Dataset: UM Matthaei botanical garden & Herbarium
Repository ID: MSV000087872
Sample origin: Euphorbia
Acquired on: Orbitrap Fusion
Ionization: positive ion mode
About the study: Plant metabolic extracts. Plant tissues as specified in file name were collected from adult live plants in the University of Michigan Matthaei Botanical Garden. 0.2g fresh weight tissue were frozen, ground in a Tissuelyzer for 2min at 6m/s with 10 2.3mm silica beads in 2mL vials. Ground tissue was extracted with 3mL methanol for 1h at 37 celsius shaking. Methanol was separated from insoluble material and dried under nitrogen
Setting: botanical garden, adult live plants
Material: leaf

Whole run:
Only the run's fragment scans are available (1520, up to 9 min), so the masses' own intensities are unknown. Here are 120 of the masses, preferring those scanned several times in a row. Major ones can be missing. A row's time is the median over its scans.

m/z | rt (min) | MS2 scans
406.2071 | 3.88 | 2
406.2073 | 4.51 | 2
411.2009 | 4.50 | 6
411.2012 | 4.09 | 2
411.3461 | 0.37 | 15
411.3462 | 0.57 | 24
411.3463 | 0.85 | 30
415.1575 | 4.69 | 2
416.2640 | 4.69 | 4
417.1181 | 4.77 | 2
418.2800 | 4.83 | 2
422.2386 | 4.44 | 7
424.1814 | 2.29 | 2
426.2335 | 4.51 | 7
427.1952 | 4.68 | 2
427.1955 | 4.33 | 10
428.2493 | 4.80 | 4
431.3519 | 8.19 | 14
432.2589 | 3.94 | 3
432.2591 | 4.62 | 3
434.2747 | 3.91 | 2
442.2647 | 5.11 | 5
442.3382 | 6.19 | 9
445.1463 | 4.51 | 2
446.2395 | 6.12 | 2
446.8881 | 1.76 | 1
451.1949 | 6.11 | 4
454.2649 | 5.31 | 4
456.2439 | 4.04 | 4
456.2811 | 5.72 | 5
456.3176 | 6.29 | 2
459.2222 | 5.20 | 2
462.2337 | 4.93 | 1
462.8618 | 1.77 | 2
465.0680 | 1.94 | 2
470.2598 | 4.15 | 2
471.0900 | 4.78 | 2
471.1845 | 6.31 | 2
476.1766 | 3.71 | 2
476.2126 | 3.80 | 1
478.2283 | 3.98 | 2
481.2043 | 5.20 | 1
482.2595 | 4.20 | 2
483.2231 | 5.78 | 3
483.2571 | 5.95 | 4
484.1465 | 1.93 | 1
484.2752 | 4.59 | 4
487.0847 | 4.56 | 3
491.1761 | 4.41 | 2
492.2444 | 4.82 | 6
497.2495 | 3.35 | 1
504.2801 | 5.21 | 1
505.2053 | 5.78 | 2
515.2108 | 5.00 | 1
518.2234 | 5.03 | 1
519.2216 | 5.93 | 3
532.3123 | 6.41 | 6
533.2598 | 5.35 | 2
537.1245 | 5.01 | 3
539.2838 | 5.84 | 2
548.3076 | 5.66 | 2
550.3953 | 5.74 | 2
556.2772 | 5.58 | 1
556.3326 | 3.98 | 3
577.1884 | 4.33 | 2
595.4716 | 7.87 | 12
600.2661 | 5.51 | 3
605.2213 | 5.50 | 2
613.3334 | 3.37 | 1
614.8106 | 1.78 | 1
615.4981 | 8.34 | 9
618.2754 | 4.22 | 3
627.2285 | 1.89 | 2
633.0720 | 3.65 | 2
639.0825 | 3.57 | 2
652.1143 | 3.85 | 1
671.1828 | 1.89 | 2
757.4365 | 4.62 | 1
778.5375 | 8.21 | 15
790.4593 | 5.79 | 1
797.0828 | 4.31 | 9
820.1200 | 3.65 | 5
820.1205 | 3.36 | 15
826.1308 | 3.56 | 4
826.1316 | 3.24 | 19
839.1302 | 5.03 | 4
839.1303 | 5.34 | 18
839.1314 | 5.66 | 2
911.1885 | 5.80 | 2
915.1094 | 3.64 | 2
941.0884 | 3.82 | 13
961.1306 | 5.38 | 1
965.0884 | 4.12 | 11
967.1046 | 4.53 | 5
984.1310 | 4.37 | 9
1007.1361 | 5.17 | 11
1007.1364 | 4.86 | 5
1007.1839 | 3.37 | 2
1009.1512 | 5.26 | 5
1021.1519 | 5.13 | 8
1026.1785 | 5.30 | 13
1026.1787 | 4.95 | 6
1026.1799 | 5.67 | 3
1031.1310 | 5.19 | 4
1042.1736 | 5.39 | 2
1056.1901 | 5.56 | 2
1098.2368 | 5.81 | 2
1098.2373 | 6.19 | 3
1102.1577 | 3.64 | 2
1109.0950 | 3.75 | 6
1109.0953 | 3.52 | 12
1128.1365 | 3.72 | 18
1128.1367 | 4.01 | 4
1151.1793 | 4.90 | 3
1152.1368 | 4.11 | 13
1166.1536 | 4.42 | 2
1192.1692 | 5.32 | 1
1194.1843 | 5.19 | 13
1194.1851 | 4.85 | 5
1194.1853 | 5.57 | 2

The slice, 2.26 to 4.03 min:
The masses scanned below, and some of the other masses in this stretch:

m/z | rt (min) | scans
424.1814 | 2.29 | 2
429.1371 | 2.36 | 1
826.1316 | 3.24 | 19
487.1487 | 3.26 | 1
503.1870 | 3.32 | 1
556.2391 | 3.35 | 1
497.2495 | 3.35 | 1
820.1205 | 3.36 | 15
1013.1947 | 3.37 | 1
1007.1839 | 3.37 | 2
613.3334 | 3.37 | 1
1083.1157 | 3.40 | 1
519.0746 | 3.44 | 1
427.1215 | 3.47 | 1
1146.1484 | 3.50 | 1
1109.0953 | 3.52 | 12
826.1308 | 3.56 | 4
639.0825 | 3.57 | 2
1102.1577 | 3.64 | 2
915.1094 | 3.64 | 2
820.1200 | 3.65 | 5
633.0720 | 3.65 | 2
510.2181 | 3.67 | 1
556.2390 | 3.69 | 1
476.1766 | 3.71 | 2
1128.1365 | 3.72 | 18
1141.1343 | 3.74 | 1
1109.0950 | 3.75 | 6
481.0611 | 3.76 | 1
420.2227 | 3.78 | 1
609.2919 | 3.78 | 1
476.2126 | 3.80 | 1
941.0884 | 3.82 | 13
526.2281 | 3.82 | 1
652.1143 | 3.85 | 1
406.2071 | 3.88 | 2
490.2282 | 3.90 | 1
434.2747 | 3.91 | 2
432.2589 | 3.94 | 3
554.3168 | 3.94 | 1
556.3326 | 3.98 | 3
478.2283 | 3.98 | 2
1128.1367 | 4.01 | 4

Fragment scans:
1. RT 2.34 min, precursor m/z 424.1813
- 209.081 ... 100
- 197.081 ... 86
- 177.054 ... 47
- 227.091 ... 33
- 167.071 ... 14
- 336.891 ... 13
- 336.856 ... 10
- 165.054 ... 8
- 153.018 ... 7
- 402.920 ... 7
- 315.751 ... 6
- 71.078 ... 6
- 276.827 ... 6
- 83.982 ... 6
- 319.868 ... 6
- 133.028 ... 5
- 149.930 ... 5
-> Likely formula C17H26O11 ([M+NH4]+, ion C17H30NO11+). (p = 0.97).
Fragment ions:
227.091 = C11H15O5+
209.081 = C11H13O4+
197.081 = C10H13O4+
177.054 = C10H9O3+
167.071 = C9H11O3+
165.054 = C9H9O3+
153.018 = C7H5O4+
133.028 = C8H5O2+
Ranked candidates for C17H26O11 [M+NH4]+:
0.10 COc1cc(C(O)C(O)CO)cc(OC)c1OC1OC(CO)C(O)C(O)C1O
0.90 not listed

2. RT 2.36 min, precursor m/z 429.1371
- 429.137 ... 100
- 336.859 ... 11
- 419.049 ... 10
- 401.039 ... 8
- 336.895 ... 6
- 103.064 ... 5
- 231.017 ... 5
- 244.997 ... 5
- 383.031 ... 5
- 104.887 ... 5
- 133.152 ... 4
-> Appears at about the same time as scan 1, and together they fit one molecule, C17H26O11, as [M+NH4]+ there and [M+Na]+ here. So this ion is probably C17H26NaO11+.

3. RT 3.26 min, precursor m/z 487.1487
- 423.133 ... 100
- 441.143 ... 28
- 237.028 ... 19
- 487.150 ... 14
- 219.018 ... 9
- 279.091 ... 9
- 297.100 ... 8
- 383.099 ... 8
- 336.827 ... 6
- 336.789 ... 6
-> Best ion formula, uncertain: C25H24N2NaO7+. Another ion of the same compound would help confirm this. (p = 0.75).
Fragment ions:
487.150 = C25H24N2NaO7+ precursor
441.143 = C24H22N2NaO5+ (CH2O2 lost)
423.133 = C24H20N2NaO4+ (CH2O2 + H2O lost)
383.099 = C21H16N2NaO4+
297.100 = C18H14N2NaO+
279.091 = C20H11N2+
237.028 = C11H6N2NaO3+

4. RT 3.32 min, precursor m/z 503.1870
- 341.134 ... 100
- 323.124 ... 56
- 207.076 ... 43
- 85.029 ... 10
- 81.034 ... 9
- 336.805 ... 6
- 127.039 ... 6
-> Likely formula C21H30N2O12 ([M+H]+, ion C21H31N2O12+). (p = 0.93).
Fragment ions:
341.134 = C15H21N2O7+
323.124 = C15H19N2O6+
207.076 = C10H11N2O3+
127.039 = C6H7O3+
85.029 = C4H5O2+
81.034 = C5H5O+

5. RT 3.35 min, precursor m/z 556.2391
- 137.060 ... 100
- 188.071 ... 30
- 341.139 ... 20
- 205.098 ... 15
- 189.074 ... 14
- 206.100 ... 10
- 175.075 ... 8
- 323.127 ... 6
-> Best ion formula, uncertain: C26H38NO12+. (p = 0.81).
Fragment ions:
188.071 = C11H10NO2+
175.075 = C11H11O2+
137.060 = C8H9O2+

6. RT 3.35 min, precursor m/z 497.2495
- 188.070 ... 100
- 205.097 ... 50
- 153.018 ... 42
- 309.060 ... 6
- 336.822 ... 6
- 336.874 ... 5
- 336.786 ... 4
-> Ranked ion formulas (unconfirmed): C24H37N2O9+, score 0.30.

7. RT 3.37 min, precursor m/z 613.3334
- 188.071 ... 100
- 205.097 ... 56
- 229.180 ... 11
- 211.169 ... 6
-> Ranked ion formulas (unconfirmed): C27H53N2O11S+, score 0.14.

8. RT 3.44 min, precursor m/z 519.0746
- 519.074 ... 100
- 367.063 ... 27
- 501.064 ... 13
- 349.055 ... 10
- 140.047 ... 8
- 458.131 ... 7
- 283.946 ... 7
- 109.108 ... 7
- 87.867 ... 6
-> Best ion formula, uncertain: C21H20NaO14+. (p = 0.87).
Fragment ions:
519.074 = C21H20NaO14+ precursor
501.064 = C21H18NaO13+ (H2O lost)
367.063 = C14H16NaO10+
349.055 = C16H13O9+
140.047 = C7H8O3+•
Ranked candidates for C21H20O14 [M+Na]+:
0.20 3,4-di-O-galloylquinic acid, O=C(OC1CC(O)(C(=O)O)CC(O)C1OC(=O)c1cc(O)c(O)c(O)c1)c1cc(O)c(O)c(O)c1
0.13 O=C(OC1CC(O)(C(=O)O)CC(OC(=O)c2cc(O)c(O)c(O)c2)C1O)c1cc(O)c(O)c(O)c1
0.07 O=C(Oc1cc(C(=O)OC2CC(O)(C(=O)O)CC(O)C2O)cc(O)c1O)c1cc(O)c(O)c(O)c1
0.05 O=C(OC1C(O)CC(OC(=O)c2cc(O)c(O)c(O)c2)(C(=O)O)CC1O)c1cc(O)c(O)c(O)c1
0.55 not listed

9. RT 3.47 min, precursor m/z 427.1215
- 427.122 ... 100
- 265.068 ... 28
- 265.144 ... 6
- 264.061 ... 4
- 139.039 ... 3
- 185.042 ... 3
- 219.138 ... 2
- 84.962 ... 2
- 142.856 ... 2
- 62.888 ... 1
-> Likely formula C17H24O11 ([M+Na]+, ion C17H24NaO11+). (p = 0.74).
Fragment ions:
427.122 = C17H24NaO11+ precursor
265.144 = C15H21O4+
265.068 = C11H14NaO6+
264.061 = C11H13NaO6+•
219.138 = C14H19O2+
185.042 = C6H10NaO5+
139.039 = C7H7O3+

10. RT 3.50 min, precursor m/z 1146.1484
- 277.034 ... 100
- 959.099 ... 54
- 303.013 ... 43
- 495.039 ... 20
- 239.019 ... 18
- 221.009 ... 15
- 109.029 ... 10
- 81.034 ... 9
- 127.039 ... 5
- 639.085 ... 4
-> Low-mass fragments fit 109.029 C6H5O2+, 81.034 C5H5O+.

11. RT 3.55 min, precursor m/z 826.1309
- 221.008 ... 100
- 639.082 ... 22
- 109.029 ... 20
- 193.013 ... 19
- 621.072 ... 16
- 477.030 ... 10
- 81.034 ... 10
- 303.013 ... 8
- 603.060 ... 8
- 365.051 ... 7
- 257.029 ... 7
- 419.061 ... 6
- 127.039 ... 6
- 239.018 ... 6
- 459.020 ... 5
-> Likely formula C33H28O24 ([M+NH4]+, ion C33H32NO24+). (p = 0.97).
Fragment ions:
639.082 = C26H23O19+
621.072 = C26H21O18+
603.060 = C26H19O17+
477.030 = C20H13O14+
459.020 = C20H11O13+
419.061 = C19H15O11+
365.051 = C16H13O10+
257.029 = C10H9O8+
239.018 = C10H7O7+
193.013 = C9H5O5+
127.039 = C6H7O3+
109.029 = C6H5O2+
81.034 = C5H5O+
Ranked candidates for C33H28O24 [M+NH4]+:
0.12 O=C(OC1OC(CO)C2OC(=O)C34CC(=O)C(O)(OC35C(=O)OC3C(O)COC35O)C3(O)Oc5c(O)c(O)cc(c5C34)C(=O)OC1C2O)c1cc(O)c(O)c(O)c1
0.88 not listed

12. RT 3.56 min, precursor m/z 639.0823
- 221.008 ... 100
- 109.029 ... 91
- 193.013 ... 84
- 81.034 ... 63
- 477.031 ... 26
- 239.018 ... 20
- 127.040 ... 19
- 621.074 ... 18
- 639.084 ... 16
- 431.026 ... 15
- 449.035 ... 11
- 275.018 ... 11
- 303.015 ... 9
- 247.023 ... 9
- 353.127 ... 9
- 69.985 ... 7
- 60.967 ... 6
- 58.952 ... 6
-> Level 4: C26H23O19+.
Fragment ions:
639.084 = C26H23O19+ precursor
621.074 = C26H21O18+ (H2O lost)
477.031 = C20H13O14+
449.035 = C19H13O13+
431.026 = C19H11O12+
275.018 = C13H7O7+
247.023 = C12H7O6+
239.018 = C10H7O7+
193.013 = C9H5O5+
127.040 = C6H7O3+
109.029 = C6H5O2+
81.034 = C5H5O+

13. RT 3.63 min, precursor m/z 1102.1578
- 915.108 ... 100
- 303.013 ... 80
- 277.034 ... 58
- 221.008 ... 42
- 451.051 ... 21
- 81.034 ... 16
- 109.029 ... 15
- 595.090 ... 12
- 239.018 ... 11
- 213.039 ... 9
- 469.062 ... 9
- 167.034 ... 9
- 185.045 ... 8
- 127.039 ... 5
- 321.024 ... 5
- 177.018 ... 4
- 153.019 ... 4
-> Likely formula C46H36O31 ([M+NH4]+, ion C46H40NO31+). (p = 0.95).
Fragment ions:
915.108 = C39H31O26+
469.062 = C19H17O14+
451.051 = C19H15O13+
321.024 = C14H9O9+
277.034 = C13H9O7+
239.018 = C10H7O7+
213.039 = C9H9O6+
185.045 = C8H9O5+
177.018 = C9H5O4+
167.034 = C8H7O4+
153.019 = C7H5O4+
127.039 = C6H7O3+
109.029 = C6H5O2+
81.034 = C5H5O+
Ranked candidates for C46H36O31 [M+NH4]+:
0.14 O=C(OC1OC2COC(=O)c3cc(O)c(O)c(O)c3-c3c(cc(O)c(O)c3O)C(=O)OC3C2OC(=O)C24CC5(O)OC6(OCC(O)C6O)C2OC2(O)C4c4c(cc(O)c(O)c4OC52O)C(=O)OC13)c1cc(O)c(O)c(O)c1
0.08 O=C(OC1OC2COC(=O)c3cc(O)c(O)c(O)c3-c3c(cc(O)c(O)c3O)C(=O)OC3C2OC(=O)C24CC5(O)OC6(OCC(O)C6O)C2OC5(O)C2(O)Oc5c(O)c(O)cc(c5C42)C(=O)OC13)c1cc(O)c(O)c(O)c1
0.78 not listed

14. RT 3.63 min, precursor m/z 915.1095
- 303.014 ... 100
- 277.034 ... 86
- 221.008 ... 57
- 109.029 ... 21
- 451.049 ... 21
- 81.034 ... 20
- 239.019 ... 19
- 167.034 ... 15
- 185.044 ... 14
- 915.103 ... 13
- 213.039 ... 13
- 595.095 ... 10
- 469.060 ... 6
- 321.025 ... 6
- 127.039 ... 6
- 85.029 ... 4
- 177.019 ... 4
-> The ion is C39H31O26+. (p = 0.96).
Fragment ions:
915.103 = C39H31O26+ precursor
595.095 = C25H23O17+
469.060 = C19H17O14+
451.049 = C19H15O13+
321.025 = C14H9O9+
277.034 = C13H9O7+
239.019 = C10H7O7+
213.039 = C9H9O6+
185.044 = C8H9O5+
177.019 = C9H5O4+
167.034 = C8H7O4+
127.039 = C6H7O3+
109.029 = C6H5O2+
85.029 = C4H5O2+
81.034 = C5H5O+

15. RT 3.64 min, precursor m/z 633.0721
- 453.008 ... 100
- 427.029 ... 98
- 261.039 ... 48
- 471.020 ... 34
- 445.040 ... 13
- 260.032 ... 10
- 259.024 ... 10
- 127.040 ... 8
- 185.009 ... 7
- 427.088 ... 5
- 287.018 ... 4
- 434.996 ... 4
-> Likely formula C27H20O18 ([M+H]+, ion C27H21O18+). (p = 0.80). Class: Tannins.
Fragment ions:
471.020 = C21H11O13+
445.040 = C20H13O12+
427.029 = C20H11O11+
261.039 = C13H9O6+
259.024 = C13H7O6+
185.009 = C7H5O6+
127.040 = C6H7O3+

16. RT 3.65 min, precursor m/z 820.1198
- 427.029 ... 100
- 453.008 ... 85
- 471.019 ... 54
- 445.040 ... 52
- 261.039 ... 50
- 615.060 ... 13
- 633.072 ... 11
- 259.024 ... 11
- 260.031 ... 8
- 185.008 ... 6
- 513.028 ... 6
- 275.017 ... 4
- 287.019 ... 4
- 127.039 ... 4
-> Likely formula C34H26O23 ([M+NH4]+, ion C34H30NO23+). (p = 0.98). Class: Tannins.
Fragment ions:
633.072 = C27H21O18+
615.060 = C27H19O17+
513.028 = C23H13O14+
471.019 = C21H11O13+
445.040 = C20H13O12+
427.029 = C20H11O11+
275.017 = C13H7O7+
261.039 = C13H9O6+
259.024 = C13H7O6+
185.008 = C7H5O6+
127.039 = C6H7O3+
Ranked candidates for C34H26O23 [M+NH4]+:
0.12 Mallotinic acid, O=C(OC1OC2COC(=O)c3cc(O)c(O)c(O)c3-c3c(cc(Oc4c(C(=O)O)cc(O)c(O)c4O)c(O)c3O)C(=O)OC(C2O)C1O)c1cc(O)c(O)c(O)c1
0.05 O=C(OC1OC2COC(=O)c3cc(Oc4c(C(=O)O)cc(O)c(O)c4O)c(O)c(O)c3-c3c(cc(O)c(O)c3O)C(=O)OC2C(O)C1O)c1cc(O)c(O)c(O)c1
0.04 O=C(OC1C(O)OC2COC(=O)c3cc(O)c(O)c(O)c3-c3c(cc(Oc4c(C(=O)O)cc(O)c(O)c4O)c(O)c3O)C(=O)OC2C1O)c1cc(O)c(O)c(O)c1
0.79 not listed

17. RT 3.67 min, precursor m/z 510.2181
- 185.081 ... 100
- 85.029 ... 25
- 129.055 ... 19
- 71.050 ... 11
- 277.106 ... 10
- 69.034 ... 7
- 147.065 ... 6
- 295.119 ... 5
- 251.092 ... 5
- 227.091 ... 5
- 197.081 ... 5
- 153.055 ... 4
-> [M+NH4]+ of C21H32O13; a weak lead is COc1cc(OC2OC(CO)C(O)C(O)C2OC2OC(C)C(O)C(O)C2O)cc(OC)c1OC or something close to it. (p = 0.52).
Fragment ions:
277.106 = C15H17O5+
251.092 = C13H15O5+
227.091 = C11H15O5+
197.081 = C10H13O4+
185.081 = C9H13O4+
153.055 = C8H9O3+
147.065 = C6H11O4+
129.055 = C6H9O3+
85.029 = C4H5O2+
71.050 = C4H7O+
69.034 = C4H5O+

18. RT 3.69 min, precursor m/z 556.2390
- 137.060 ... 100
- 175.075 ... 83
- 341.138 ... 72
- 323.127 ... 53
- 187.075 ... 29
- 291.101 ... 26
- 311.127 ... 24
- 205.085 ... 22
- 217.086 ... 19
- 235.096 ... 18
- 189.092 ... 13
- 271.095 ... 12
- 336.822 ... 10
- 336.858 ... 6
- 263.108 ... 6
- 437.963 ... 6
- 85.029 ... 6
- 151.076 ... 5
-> COc1cc(C(O)C2COC(c3ccc(OC4OC(CO)C(O)C(O)C4O)c(OC)c3)C2CO)ccc1O or a close isomer (C26H34O12, [M+NH4]+). (p = 0.92). Class: Lignan glycosides.
Fragment ions:
291.101 = C19H15O3+
271.095 = C16H15O4+
235.096 = C13H15O4+
217.086 = C13H13O3+
205.085 = C12H13O3+
189.092 = C12H13O2+
187.075 = C12H11O2+
175.075 = C11H11O2+
151.076 = C9H11O2+
137.060 = C8H9O2+
85.029 = C4H5O2+
Ranked candidates for C26H34O12 [M+NH4]+:
0.08 olivil 4-O-glucopyranoside, COc1cc(CC2(O)COC(c3ccc(OC4OC(CO)C(O)C(O)C4O)c(OC)c3)C2CO)ccc1O
0.08 COc1cc(C(O)C2COC(c3ccc(OC4OC(CO)C(O)C(O)C4O)c(OC)c3)C2CO)ccc1O
0.06 Olivil 4'-O-glucoside, COc1cc(C2OCC(O)(Cc3ccc(OC4OC(CO)C(O)C(O)C4O)c(OC)c3)C2CO)ccc1O
0.05 COc1cc2c(cc1O)CC(O)(CO)C(CO)C2c1ccc(OC2OC(CO)C(O)C(O)C2O)c(OC)c1
0.04 Tanegoside (Not validated), COc1cc(C2OCC(C(OC3OC(CO)C(O)C(O)C3O)c3ccc(O)c(OC)c3)C2CO)ccc1O
0.69 not listed

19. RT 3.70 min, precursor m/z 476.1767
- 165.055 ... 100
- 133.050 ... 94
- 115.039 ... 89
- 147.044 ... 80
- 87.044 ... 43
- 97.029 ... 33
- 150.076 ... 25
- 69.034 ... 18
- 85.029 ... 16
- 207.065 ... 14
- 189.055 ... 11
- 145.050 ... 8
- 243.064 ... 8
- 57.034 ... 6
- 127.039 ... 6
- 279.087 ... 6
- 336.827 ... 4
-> The ion is C20H30NO12+. (p = 1.00).
Fragment ions:
279.087 = C14H15O6+
243.064 = C14H11O4+
207.065 = C11H11O4+
189.055 = C11H9O3+
165.055 = C9H9O3+
150.076 = C5H12NO4+
147.044 = C9H7O2+
145.050 = C6H9O4+
133.050 = C5H9O4+
127.039 = C6H7O3+
115.039 = C5H7O3+
97.029 = C5H5O2+
87.044 = C4H7O2+
85.029 = C4H5O2+
69.034 = C4H5O+
57.034 = C3H5O+

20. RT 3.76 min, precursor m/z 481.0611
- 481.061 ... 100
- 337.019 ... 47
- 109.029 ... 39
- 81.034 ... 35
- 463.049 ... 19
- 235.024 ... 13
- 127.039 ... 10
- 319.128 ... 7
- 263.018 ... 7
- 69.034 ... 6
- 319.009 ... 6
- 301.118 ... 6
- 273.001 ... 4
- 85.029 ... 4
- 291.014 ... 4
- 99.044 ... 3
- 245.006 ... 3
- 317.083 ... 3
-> Likely formula C20H16O14 ([M+H]+, ion C20H17O14+). (p = 0.73). Class: Tannins.
Fragment ions:
481.061 = C20H17O14+ precursor
463.049 = C20H15O13+ (H2O lost)
337.019 = C14H9O10+
291.014 = C13H7O8+
263.018 = C12H7O7+
235.024 = C11H7O6+
127.039 = C6H7O3+
109.029 = C6H5O2+
99.044 = C5H7O2+
85.029 = C4H5O2+
81.034 = C5H5O+
69.034 = C4H5O+

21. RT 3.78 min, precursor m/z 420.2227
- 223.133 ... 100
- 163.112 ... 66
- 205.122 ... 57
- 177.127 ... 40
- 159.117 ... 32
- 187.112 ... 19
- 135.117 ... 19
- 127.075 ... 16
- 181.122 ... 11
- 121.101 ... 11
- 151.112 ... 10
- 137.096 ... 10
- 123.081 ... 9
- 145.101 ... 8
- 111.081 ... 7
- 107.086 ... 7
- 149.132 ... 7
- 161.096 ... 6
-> Likely formula C19H30O9 ([M+NH4]+, ion C19H34NO9+). (p = 0.95).
Fragment ions:
223.133 = C13H19O3+
205.122 = C13H17O2+
187.112 = C13H15O+
181.122 = C11H17O2+
177.127 = C12H17O+
163.112 = C11H15O+
161.096 = C11H13O+
159.117 = C12H15+
151.112 = C10H15O+
149.132 = C11H17+
145.101 = C11H13+
137.096 = C9H13O+
135.117 = C10H15+
127.075 = C7H11O2+
123.081 = C8H11O+
121.101 = C9H13+
111.081 = C7H11O+
107.086 = C8H11+

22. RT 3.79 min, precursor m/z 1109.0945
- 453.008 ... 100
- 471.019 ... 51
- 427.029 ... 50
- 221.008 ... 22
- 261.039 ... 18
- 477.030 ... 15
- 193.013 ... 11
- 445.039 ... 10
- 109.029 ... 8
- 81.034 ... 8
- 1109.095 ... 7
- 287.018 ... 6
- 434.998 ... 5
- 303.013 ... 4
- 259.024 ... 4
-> Low-mass fragments fit 109.029 C6H5O2+, 81.034 C5H5O+.

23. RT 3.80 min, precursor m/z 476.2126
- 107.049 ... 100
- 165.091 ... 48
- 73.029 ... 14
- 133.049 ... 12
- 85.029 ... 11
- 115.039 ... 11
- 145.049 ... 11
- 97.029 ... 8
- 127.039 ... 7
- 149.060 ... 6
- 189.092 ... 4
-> Likely formula C21H30O11 ([M+NH4]+, ion C21H34NO11+). (p = 1.00). Class: Organooxygen compounds.
Fragment ions:
189.092 = C12H13O2+
165.091 = C10H13O2+
149.060 = C9H9O2+
145.049 = C6H9O4+
133.049 = C5H9O4+
127.039 = C6H7O3+
115.039 = C5H7O3+
107.049 = C7H7O+
97.029 = C5H5O2+
85.029 = C4H5O2+
73.029 = C3H5O2+

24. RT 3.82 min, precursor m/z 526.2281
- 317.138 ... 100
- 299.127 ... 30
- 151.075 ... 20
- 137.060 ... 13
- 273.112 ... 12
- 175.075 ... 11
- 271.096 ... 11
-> [M+NH4]+ of C25H32O11; a weak lead is 4,7'-Epoxy-3'-methoxy-4',5,9,9'-lignanetetrol 9'-glucoside, COc1cc(C2Oc3c(O)cc(CCCO)cc3C2COC2OC(CO)C(O)C(O)C2O)ccc1O or something close to it. (p = 0.52). Class: 2-arylbenzofuran flavonoids.
Fragment ions:
317.138 = C18H21O5+
299.127 = C18H19O4+
273.112 = C16H17O4+
271.096 = C16H15O4+
175.075 = C11H11O2+
151.075 = C9H11O2+
137.060 = C8H9O2+
Ranked candidates for C25H32O11 [M+NH4]+:
0.28 4,7'-Epoxy-3'-methoxy-4',5,9,9'-lignanetetrol 9'-glucoside, COc1cc(C2Oc3c(O)cc(CCCO)cc3C2COC2OC(CO)C(O)C(O)C2O)ccc1O
0.04 Massonianoside D, COc1cc(C2Oc3c(O)cc(CCCO)cc3C2CO)ccc1OC1OC(CO)C(O)C(O)C1O
0.68 not listed

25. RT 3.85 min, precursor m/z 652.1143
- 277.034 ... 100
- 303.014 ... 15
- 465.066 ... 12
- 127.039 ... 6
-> C27H22O18, seen as [M+NH4]+. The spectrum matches Corilagin, O=C(OC1OC2COC(=O)c3cc(O)c(O)c(O)c3-c3c(cc(O)c(O)c3O)C(=O)OC(C2O)C1O)c1cc(O)c(O)c(O)c1 (MSI level 2). Isomers are not excluded. (Tannins).
Fragment ions:
465.066 = C20H17O13+
277.034 = C13H9O7+
127.039 = C6H7O3+

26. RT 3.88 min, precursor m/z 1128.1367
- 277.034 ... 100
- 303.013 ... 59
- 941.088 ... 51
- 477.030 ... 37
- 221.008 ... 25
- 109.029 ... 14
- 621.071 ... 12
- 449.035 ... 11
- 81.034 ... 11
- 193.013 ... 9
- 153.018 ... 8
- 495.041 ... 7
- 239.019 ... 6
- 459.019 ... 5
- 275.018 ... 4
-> Low-mass fragments fit 109.029 C6H5O2+, 81.034 C5H5O+.

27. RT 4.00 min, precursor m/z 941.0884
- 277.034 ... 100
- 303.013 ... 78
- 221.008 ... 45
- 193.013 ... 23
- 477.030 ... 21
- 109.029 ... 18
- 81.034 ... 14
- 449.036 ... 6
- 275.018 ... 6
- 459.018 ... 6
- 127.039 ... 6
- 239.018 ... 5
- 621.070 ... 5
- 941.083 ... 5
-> Best ion formula, uncertain: C40H29O27+. (p = 0.78). Class: Tannins.
Fragment ions:
941.083 = C40H29O27+ precursor
621.070 = C26H21O18+
477.030 = C20H13O14+
459.018 = C20H11O13+
449.036 = C19H13O13+
277.034 = C13H9O7+
275.018 = C13H7O7+
239.018 = C10H7O7+
193.013 = C9H5O5+
127.039 = C6H7O3+
109.029 = C6H5O2+
81.034 = C5H5O+

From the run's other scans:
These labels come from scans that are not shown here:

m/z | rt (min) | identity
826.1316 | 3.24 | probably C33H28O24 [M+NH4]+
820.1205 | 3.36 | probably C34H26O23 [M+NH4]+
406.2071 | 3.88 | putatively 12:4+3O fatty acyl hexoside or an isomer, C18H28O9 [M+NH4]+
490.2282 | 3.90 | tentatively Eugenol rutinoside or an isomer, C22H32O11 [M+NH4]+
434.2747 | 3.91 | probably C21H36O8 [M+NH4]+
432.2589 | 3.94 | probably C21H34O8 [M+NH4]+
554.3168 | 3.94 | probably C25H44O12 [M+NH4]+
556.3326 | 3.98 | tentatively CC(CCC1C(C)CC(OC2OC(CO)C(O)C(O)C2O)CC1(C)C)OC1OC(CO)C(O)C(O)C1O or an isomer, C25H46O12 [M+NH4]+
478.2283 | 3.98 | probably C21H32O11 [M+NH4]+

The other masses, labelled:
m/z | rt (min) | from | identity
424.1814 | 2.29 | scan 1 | probably C17H26O11 [M+NH4]+
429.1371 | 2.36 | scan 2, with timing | probably [M+Na]+ of the molecule that gives 424.1814 (C17H26O11)
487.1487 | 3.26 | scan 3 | tentatively C25H24N2NaO7+
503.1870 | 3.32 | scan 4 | probably C21H30N2O12 [M+H]+
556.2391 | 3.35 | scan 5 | tentatively C26H38NO12+
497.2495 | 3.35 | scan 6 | not assigned
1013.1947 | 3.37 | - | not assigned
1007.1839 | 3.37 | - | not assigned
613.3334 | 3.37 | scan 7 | not assigned
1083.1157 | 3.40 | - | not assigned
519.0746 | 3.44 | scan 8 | tentatively C21H20NaO14+
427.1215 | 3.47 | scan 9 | probably C17H24O11 [M+Na]+
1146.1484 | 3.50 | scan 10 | not assigned
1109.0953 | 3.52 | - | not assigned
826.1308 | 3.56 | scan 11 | probably C33H28O24 [M+NH4]+
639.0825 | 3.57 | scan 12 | C26H23O19+
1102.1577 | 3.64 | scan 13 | probably C46H36O31 [M+NH4]+
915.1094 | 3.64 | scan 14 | C39H31O26+
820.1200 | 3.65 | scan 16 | probably C34H26O23 [M+NH4]+
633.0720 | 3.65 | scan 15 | probably C27H20O18 [M+H]+
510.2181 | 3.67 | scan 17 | tentatively COc1cc(OC2OC(CO)C(O)C(O)C2OC2OC(C)C(O)C(O)C2O)cc(OC)c1OC or an isomer, C21H32O13 [M+NH4]+
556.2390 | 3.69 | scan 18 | COc1cc(C(O)C2COC(c3ccc(OC4OC(CO)C(O)C(O)C4O)c(OC)c3)C2CO)ccc1O or an isomer, C26H34O12 [M+NH4]+
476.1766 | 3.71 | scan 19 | C20H30NO12+
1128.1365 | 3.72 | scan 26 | not assigned
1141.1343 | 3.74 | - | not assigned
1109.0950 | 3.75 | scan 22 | not assigned
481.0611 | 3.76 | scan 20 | probably C20H16O14 [M+H]+
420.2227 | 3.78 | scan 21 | probably C19H30O9 [M+NH4]+
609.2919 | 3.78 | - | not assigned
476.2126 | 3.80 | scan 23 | probably C21H30O11 [M+NH4]+
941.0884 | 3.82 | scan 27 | tentatively C40H29O27+
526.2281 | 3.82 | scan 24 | tentatively 4,7'-Epoxy-3'-methoxy-4',5,9,9'-lignanetetrol 9'-glucoside or an isomer, C25H32O11 [M+NH4]+
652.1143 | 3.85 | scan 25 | putatively Corilagin or an isomer, C27H22O18 [M+NH4]+
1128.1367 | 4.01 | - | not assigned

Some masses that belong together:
- At 2.29 min, 2 masses probably come from one molecule, C17H26O11: 424.1814 [M+NH4]+ and 429.1371 [M+Na]+.